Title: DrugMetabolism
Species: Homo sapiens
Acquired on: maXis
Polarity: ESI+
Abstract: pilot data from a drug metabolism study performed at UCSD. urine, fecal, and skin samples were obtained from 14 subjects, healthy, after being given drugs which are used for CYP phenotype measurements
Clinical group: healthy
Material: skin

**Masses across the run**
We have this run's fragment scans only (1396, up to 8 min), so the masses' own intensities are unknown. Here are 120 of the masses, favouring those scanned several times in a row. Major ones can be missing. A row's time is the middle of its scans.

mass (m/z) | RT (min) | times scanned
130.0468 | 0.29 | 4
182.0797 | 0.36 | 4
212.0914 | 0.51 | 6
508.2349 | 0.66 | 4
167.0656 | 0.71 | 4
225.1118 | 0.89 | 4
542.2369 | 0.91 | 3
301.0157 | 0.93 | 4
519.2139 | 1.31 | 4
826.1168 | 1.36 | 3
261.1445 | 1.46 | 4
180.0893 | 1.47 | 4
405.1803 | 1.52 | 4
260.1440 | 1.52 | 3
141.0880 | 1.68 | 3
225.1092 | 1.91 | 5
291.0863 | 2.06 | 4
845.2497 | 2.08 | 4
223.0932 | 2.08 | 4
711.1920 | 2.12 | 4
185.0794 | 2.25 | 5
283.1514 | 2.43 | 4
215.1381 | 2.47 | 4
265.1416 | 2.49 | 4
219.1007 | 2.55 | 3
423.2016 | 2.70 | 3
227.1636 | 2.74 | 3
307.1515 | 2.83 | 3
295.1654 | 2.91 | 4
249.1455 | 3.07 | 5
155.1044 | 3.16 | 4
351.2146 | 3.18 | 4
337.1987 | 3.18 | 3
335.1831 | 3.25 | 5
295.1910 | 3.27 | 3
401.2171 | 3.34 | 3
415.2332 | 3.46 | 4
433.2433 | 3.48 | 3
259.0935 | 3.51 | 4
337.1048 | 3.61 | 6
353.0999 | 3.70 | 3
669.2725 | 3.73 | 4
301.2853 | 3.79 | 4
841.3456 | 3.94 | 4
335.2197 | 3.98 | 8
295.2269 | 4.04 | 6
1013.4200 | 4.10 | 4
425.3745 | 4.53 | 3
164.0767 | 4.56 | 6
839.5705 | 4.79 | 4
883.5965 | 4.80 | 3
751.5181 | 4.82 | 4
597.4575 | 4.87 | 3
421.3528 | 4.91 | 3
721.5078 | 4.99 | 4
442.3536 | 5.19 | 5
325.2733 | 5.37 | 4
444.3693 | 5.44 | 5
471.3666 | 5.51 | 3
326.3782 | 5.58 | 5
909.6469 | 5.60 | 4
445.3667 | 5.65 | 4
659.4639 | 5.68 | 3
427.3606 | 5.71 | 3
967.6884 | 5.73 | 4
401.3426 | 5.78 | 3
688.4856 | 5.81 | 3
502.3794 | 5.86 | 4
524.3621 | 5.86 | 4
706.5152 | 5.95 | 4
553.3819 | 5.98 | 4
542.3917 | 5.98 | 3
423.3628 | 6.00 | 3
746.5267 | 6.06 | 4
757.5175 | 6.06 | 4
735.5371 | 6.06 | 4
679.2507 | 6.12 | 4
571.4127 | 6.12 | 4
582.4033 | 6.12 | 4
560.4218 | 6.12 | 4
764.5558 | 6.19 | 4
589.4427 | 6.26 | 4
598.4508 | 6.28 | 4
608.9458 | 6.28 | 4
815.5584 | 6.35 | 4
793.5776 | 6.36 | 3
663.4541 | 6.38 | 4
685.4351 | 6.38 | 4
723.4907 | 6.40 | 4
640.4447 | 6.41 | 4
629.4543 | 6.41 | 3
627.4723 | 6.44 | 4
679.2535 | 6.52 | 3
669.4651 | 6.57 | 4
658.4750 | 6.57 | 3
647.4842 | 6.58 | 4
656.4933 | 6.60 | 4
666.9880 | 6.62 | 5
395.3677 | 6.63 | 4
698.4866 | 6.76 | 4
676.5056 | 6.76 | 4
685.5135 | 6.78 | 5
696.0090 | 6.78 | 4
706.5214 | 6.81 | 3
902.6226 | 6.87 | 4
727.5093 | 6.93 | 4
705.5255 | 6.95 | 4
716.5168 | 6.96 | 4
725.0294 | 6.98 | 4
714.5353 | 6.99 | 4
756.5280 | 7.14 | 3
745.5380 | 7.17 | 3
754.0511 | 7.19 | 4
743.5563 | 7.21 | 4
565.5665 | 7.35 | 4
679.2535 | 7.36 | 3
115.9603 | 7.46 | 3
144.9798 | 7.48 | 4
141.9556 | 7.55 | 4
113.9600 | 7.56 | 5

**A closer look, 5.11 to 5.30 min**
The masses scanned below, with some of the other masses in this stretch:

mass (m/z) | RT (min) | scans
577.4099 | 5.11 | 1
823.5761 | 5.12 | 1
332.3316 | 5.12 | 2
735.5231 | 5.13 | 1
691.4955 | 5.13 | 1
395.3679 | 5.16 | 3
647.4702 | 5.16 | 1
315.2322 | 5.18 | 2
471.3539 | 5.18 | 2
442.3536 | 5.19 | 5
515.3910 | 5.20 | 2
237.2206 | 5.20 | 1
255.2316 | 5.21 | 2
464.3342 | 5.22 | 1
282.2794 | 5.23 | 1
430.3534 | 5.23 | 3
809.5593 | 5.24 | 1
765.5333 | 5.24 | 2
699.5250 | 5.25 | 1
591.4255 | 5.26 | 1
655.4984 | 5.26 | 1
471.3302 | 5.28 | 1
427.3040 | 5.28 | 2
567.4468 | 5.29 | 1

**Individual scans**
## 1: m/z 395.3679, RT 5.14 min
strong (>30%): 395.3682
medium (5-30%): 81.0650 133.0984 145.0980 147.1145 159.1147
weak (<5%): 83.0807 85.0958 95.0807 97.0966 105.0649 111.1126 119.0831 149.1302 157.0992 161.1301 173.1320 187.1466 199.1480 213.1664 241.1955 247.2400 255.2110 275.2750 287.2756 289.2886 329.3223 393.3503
Best ion formula, uncertain: C29H47+. Confidence 0.88. Likely class: Steroids and steroid derivatives.
Ranked candidates: Ikshusterol, CCC(CCC(C)C1CCC2C3C(O)C=C4CC(O)CCC4(C)C3CCC12C)C(C)C as [M+H-2H2O]+, p=0.19 | Stigmast-4-ene-3,6-diol, CCC(CCC(C)C1CCC2C3CC(O)C4=CC(O)CCC4(C)C3CCC12C)C(C)C as [M+H-2H2O]+, p=0.04 | CCC(CCC(C)C1CCC2C3C=CC4=CC=CCC4(C)C3CCC12C)C(C)C as [M+H]+, p=0.04 | none of these, p=0.73
Peaks: 395.3682 = C29H47+ (precursor) | 329.3223 = C24H41+ (loss of C5H6) | 289.2886 = C21H37+ | 275.2750 = C20H35+ | 255.2110 = C19H27+ | 247.2400 = C18H31+ | 241.1955 = C18H25+ | 199.1480 = C15H19+ | 187.1466 = C14H19+ | 173.1320 = C13H17+ | 161.1301 = C12H17+ | 159.1147 = C12H15+ | 157.0992 = C12H13+ | 149.1302 = C11H17+ | 147.1145 = C11H15+

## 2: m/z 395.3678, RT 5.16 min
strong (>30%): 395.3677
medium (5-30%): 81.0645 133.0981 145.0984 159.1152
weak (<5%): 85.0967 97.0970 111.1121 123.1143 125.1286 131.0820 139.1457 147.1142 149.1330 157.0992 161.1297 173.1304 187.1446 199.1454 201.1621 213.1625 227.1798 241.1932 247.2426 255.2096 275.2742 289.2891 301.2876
Best ion formula, uncertain: C29H47+.

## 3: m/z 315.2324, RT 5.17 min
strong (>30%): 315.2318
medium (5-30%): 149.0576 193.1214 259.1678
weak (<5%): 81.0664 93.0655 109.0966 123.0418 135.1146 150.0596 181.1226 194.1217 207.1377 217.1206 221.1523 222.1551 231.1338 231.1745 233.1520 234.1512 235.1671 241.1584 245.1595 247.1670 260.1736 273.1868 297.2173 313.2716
Composition C21H31O2+; not identified further. Confidence 0.99.
Ranked candidates for C21H30O2 [M+H]+: delta-8-tetrahydrocannabinol, CCCCCc1cc(O)c2c(c1)OC(C)(C)C1CC=C(C)CC21, p=0.16 | Isotetrahydrocannabinol, C=C(C)C1CCC2(C)CC1c1c(O)cc(CCCCC)cc1O2, p=0.10 | Cannabidiol, C=C(C)C1CCC(C)=CC1c1c(O)cc(CCCCC)cc1O, p=0.09 | Cannabichromene, CCCCCc1cc(O)c2c(c1)OC(C)(CCC=C(C)C)C=C2, p=0.05 | Abnormal cannabidiol, C=C(C)C1CCC(C)=CC1c1c(O)cc(O)cc1CCCCC, p=0.04 | none of these, p=0.56
Peaks: 315.2318 = C21H31O2+ (precursor) | 297.2173 = C21H29O+ (loss of H2O) | 259.1678 = C17H23O2+ (loss of C4H8) | 247.1670 = C16H23O2+ (loss of C5H8) | 241.1584 = C17H21O+ (loss of C4H10O) | 235.1671 = C15H23O2+ (loss of C6H8) | 233.1520 = C15H21O2+ (loss of C6H10) | 231.1745 = C16H23O+ (loss of C5H8O) | 221.1523 = C14H21O2+ (loss of C7H10) | 217.1206 = C14H17O2+ (loss of C7H14) | 207.1377 = C13H19O2+ | 193.1214 = C12H17O2+ | 181.1226 = C11H17O2+ | 149.0576 = C9H9O2+ | 135.1146 = C10H15+ | 123.0418 = C7H7O2+

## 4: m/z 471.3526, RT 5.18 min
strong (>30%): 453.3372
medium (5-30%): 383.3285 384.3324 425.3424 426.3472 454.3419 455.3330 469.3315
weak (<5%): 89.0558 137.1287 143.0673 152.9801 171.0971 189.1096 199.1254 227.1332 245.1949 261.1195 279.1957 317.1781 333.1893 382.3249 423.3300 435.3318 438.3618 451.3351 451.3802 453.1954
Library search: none. Formula: undetermined. Losses from the precursor: H2O to 453.3372, CH2O2 to 425.3424.

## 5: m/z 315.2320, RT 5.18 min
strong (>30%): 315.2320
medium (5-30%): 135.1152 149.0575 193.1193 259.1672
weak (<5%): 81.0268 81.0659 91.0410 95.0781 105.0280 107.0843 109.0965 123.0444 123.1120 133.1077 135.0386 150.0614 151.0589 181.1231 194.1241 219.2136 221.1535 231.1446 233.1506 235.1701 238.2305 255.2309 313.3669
Ion C21H31O2+, likely [M+H]+ of C21H30O2; structure open. Confidence 0.73.
Ranked candidates for C21H30O2 [M+H]+: delta9-Tetrahydrocannabinol, CCCCCc1cc(O)c2c(c1)OC(C)(C)C1CCC(C)=CC21, p=0.14 | Cannabidiol, C=C(C)C1CCC(C)=CC1c1c(O)cc(CCCCC)cc1O, p=0.12 | Isotetrahydrocannabinol, C=C(C)C1CCC2(C)CC1c1c(O)cc(CCCCC)cc1O2, p=0.07 | Abnormal cannabidiol, C=C(C)C1CCC(C)=CC1c1c(O)cc(O)cc1CCCCC, p=0.04 | none of these, p=0.63
Peaks: 315.2320 = C21H31O2+ (precursor) | 259.1672 = C17H23O2+ (loss of C4H8) | 235.1701 = C15H23O2+ (loss of C6H8) | 233.1506 = C15H21O2+ (loss of C6H10) | 221.1535 = C14H21O2+ (loss of C7H10) | 149.0575 = C9H9O2+ | 135.1152 = C10H15+ | 107.0843 = C8H11+

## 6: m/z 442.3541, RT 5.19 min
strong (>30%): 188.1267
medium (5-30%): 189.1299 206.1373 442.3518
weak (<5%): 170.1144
Ion C25H48NO5+, likely [M+H]+ of C25H47NO5; structure open. Confidence 0.97. Likely class: Fatty Acyls.
Peaks: 442.3518 = C25H48NO5+ (precursor) | 206.1373 = C9H20NO4+ | 188.1267 = C9H18NO3+

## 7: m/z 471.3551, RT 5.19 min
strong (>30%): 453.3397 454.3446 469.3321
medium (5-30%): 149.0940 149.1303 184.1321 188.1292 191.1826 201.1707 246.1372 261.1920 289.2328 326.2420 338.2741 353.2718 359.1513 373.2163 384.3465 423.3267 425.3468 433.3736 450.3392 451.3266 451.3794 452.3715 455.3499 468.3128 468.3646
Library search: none. Formula: undetermined. Losses from the precursor: H2O to 453.3397, CH2O2 to 425.3468.

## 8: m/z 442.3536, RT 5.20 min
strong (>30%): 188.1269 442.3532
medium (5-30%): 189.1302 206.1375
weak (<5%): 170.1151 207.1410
Ion C25H48NO5+, likely [M+H]+ of C25H47NO5; structure open. Confidence 0.97. Likely class: Fatty Acyls.
Peaks: 442.3532 = C25H48NO5+ (precursor) | 206.1375 = C9H20NO4+ | 188.1269 = C9H18NO3+

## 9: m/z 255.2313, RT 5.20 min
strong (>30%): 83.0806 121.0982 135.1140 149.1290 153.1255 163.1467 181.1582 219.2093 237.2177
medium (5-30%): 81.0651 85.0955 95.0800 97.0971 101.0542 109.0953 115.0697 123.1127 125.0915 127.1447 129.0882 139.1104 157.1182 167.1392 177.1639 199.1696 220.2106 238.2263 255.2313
Composition C16H31O2+; not identified further. This scan alone may not settle the call. Much of the strong signal is not assigned to this ion.

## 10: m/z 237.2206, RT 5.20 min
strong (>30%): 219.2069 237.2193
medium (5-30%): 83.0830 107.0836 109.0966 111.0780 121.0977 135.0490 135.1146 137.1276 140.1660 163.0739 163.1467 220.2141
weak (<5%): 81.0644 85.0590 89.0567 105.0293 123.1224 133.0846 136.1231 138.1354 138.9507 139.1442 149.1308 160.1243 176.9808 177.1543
Composition C16H29O+; not identified further.

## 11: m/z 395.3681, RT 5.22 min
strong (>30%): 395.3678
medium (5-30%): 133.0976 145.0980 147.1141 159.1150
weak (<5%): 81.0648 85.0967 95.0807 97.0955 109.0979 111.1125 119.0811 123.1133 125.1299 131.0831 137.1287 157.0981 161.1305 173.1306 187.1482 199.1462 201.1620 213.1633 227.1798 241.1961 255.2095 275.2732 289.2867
Best ion formula, uncertain: C29H47+.

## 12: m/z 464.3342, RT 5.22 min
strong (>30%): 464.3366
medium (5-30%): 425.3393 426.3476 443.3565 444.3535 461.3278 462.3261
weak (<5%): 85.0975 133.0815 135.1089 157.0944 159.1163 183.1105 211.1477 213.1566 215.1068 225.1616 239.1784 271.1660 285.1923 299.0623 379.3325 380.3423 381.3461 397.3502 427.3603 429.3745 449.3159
Elutes with scan 6, and together they fit one molecule, C25H47NO5, as [M+H]+ there and [M+Na]+ here. So this ion is probably C25H47NNaO5+.

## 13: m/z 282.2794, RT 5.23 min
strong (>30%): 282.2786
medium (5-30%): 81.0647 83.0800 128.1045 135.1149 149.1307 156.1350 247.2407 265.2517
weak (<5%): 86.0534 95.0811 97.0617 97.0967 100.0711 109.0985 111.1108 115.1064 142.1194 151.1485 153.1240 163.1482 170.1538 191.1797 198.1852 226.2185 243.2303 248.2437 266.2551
A weak lead: FA 18:1 amide, C18H35NO, [M+H]+.

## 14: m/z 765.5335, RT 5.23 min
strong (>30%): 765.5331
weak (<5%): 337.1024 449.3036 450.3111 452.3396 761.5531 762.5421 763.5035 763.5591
Best ion formula, uncertain: C38H78NaO13+. This ion alone may not settle the call.

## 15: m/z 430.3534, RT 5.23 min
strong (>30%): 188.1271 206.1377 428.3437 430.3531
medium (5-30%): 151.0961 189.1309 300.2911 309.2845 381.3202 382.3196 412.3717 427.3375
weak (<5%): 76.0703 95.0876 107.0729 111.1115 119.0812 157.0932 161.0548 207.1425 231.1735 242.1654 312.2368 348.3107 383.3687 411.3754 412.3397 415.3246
Ion C24H48NO5+, likely [M+H]+ of C24H47NO5; structure open. Confidence 0.90. Likely class: Fatty Acyls.
Peaks: 430.3531 = C24H48NO5+ (precursor) | 300.2911 = C18H38NO2+ | 206.1377 = C9H20NO4+ | 188.1271 = C9H18NO3+ | 151.0961 = C6H15O4+

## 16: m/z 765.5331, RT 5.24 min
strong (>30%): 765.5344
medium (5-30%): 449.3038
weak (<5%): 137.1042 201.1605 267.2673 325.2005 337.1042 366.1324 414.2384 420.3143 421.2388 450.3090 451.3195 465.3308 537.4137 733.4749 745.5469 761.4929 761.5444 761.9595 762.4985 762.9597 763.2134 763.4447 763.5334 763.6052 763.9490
Best ion formula, uncertain: C38H78NaO13+. This ion alone may not settle the call.

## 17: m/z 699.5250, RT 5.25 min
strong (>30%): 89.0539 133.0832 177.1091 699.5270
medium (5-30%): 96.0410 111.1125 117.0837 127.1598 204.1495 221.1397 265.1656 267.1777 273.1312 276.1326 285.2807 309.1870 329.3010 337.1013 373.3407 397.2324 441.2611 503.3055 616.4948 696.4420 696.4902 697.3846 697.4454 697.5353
Best ion formula, uncertain: C36H75O12+.

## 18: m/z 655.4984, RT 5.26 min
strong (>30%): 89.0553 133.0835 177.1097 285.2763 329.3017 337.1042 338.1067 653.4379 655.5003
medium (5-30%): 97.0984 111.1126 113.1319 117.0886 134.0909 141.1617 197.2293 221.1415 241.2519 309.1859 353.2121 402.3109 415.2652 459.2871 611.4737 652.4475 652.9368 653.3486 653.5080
Best ion formula, uncertain: C34H71O11+. This scan alone may not settle the call.

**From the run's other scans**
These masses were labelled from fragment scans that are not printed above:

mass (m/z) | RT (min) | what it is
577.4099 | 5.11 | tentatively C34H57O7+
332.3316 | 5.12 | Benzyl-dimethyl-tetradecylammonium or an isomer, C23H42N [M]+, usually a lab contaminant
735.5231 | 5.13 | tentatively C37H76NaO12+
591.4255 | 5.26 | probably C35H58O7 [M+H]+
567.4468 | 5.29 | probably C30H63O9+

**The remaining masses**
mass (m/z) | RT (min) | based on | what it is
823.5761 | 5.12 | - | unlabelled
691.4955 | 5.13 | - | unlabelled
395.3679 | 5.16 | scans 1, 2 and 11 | tentatively C29H47+
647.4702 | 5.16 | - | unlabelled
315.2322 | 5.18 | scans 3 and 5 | probably C21H30O2 [M+H]+
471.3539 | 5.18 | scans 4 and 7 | unlabelled
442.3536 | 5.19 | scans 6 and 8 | probably C25H47NO5 [M+H]+
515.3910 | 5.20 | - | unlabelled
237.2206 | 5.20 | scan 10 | probably C16H29O+
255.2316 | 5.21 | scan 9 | probably C16H31O2+ (the spectrum may be mixed)
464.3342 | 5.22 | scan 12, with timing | probably [M+Na]+ of the molecule that gives 442.3536 (C25H47NO5)
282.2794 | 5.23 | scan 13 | tentatively FA 18:1 amide, C18H35NO [M+H]+, usually a lab contaminant
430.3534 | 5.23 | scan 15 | probably C24H47NO5 [M+H]+
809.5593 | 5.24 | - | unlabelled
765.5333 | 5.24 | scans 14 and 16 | tentatively C38H78NaO13+
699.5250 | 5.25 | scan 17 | tentatively C36H75O12+
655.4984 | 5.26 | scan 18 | tentatively C34H71O11+
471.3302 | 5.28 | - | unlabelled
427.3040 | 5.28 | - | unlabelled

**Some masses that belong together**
- At 5.19 min, 2 masses probably come from one molecule, C25H47NO5: 442.3536 [M+H]+ and 464.3342 [M+Na]+.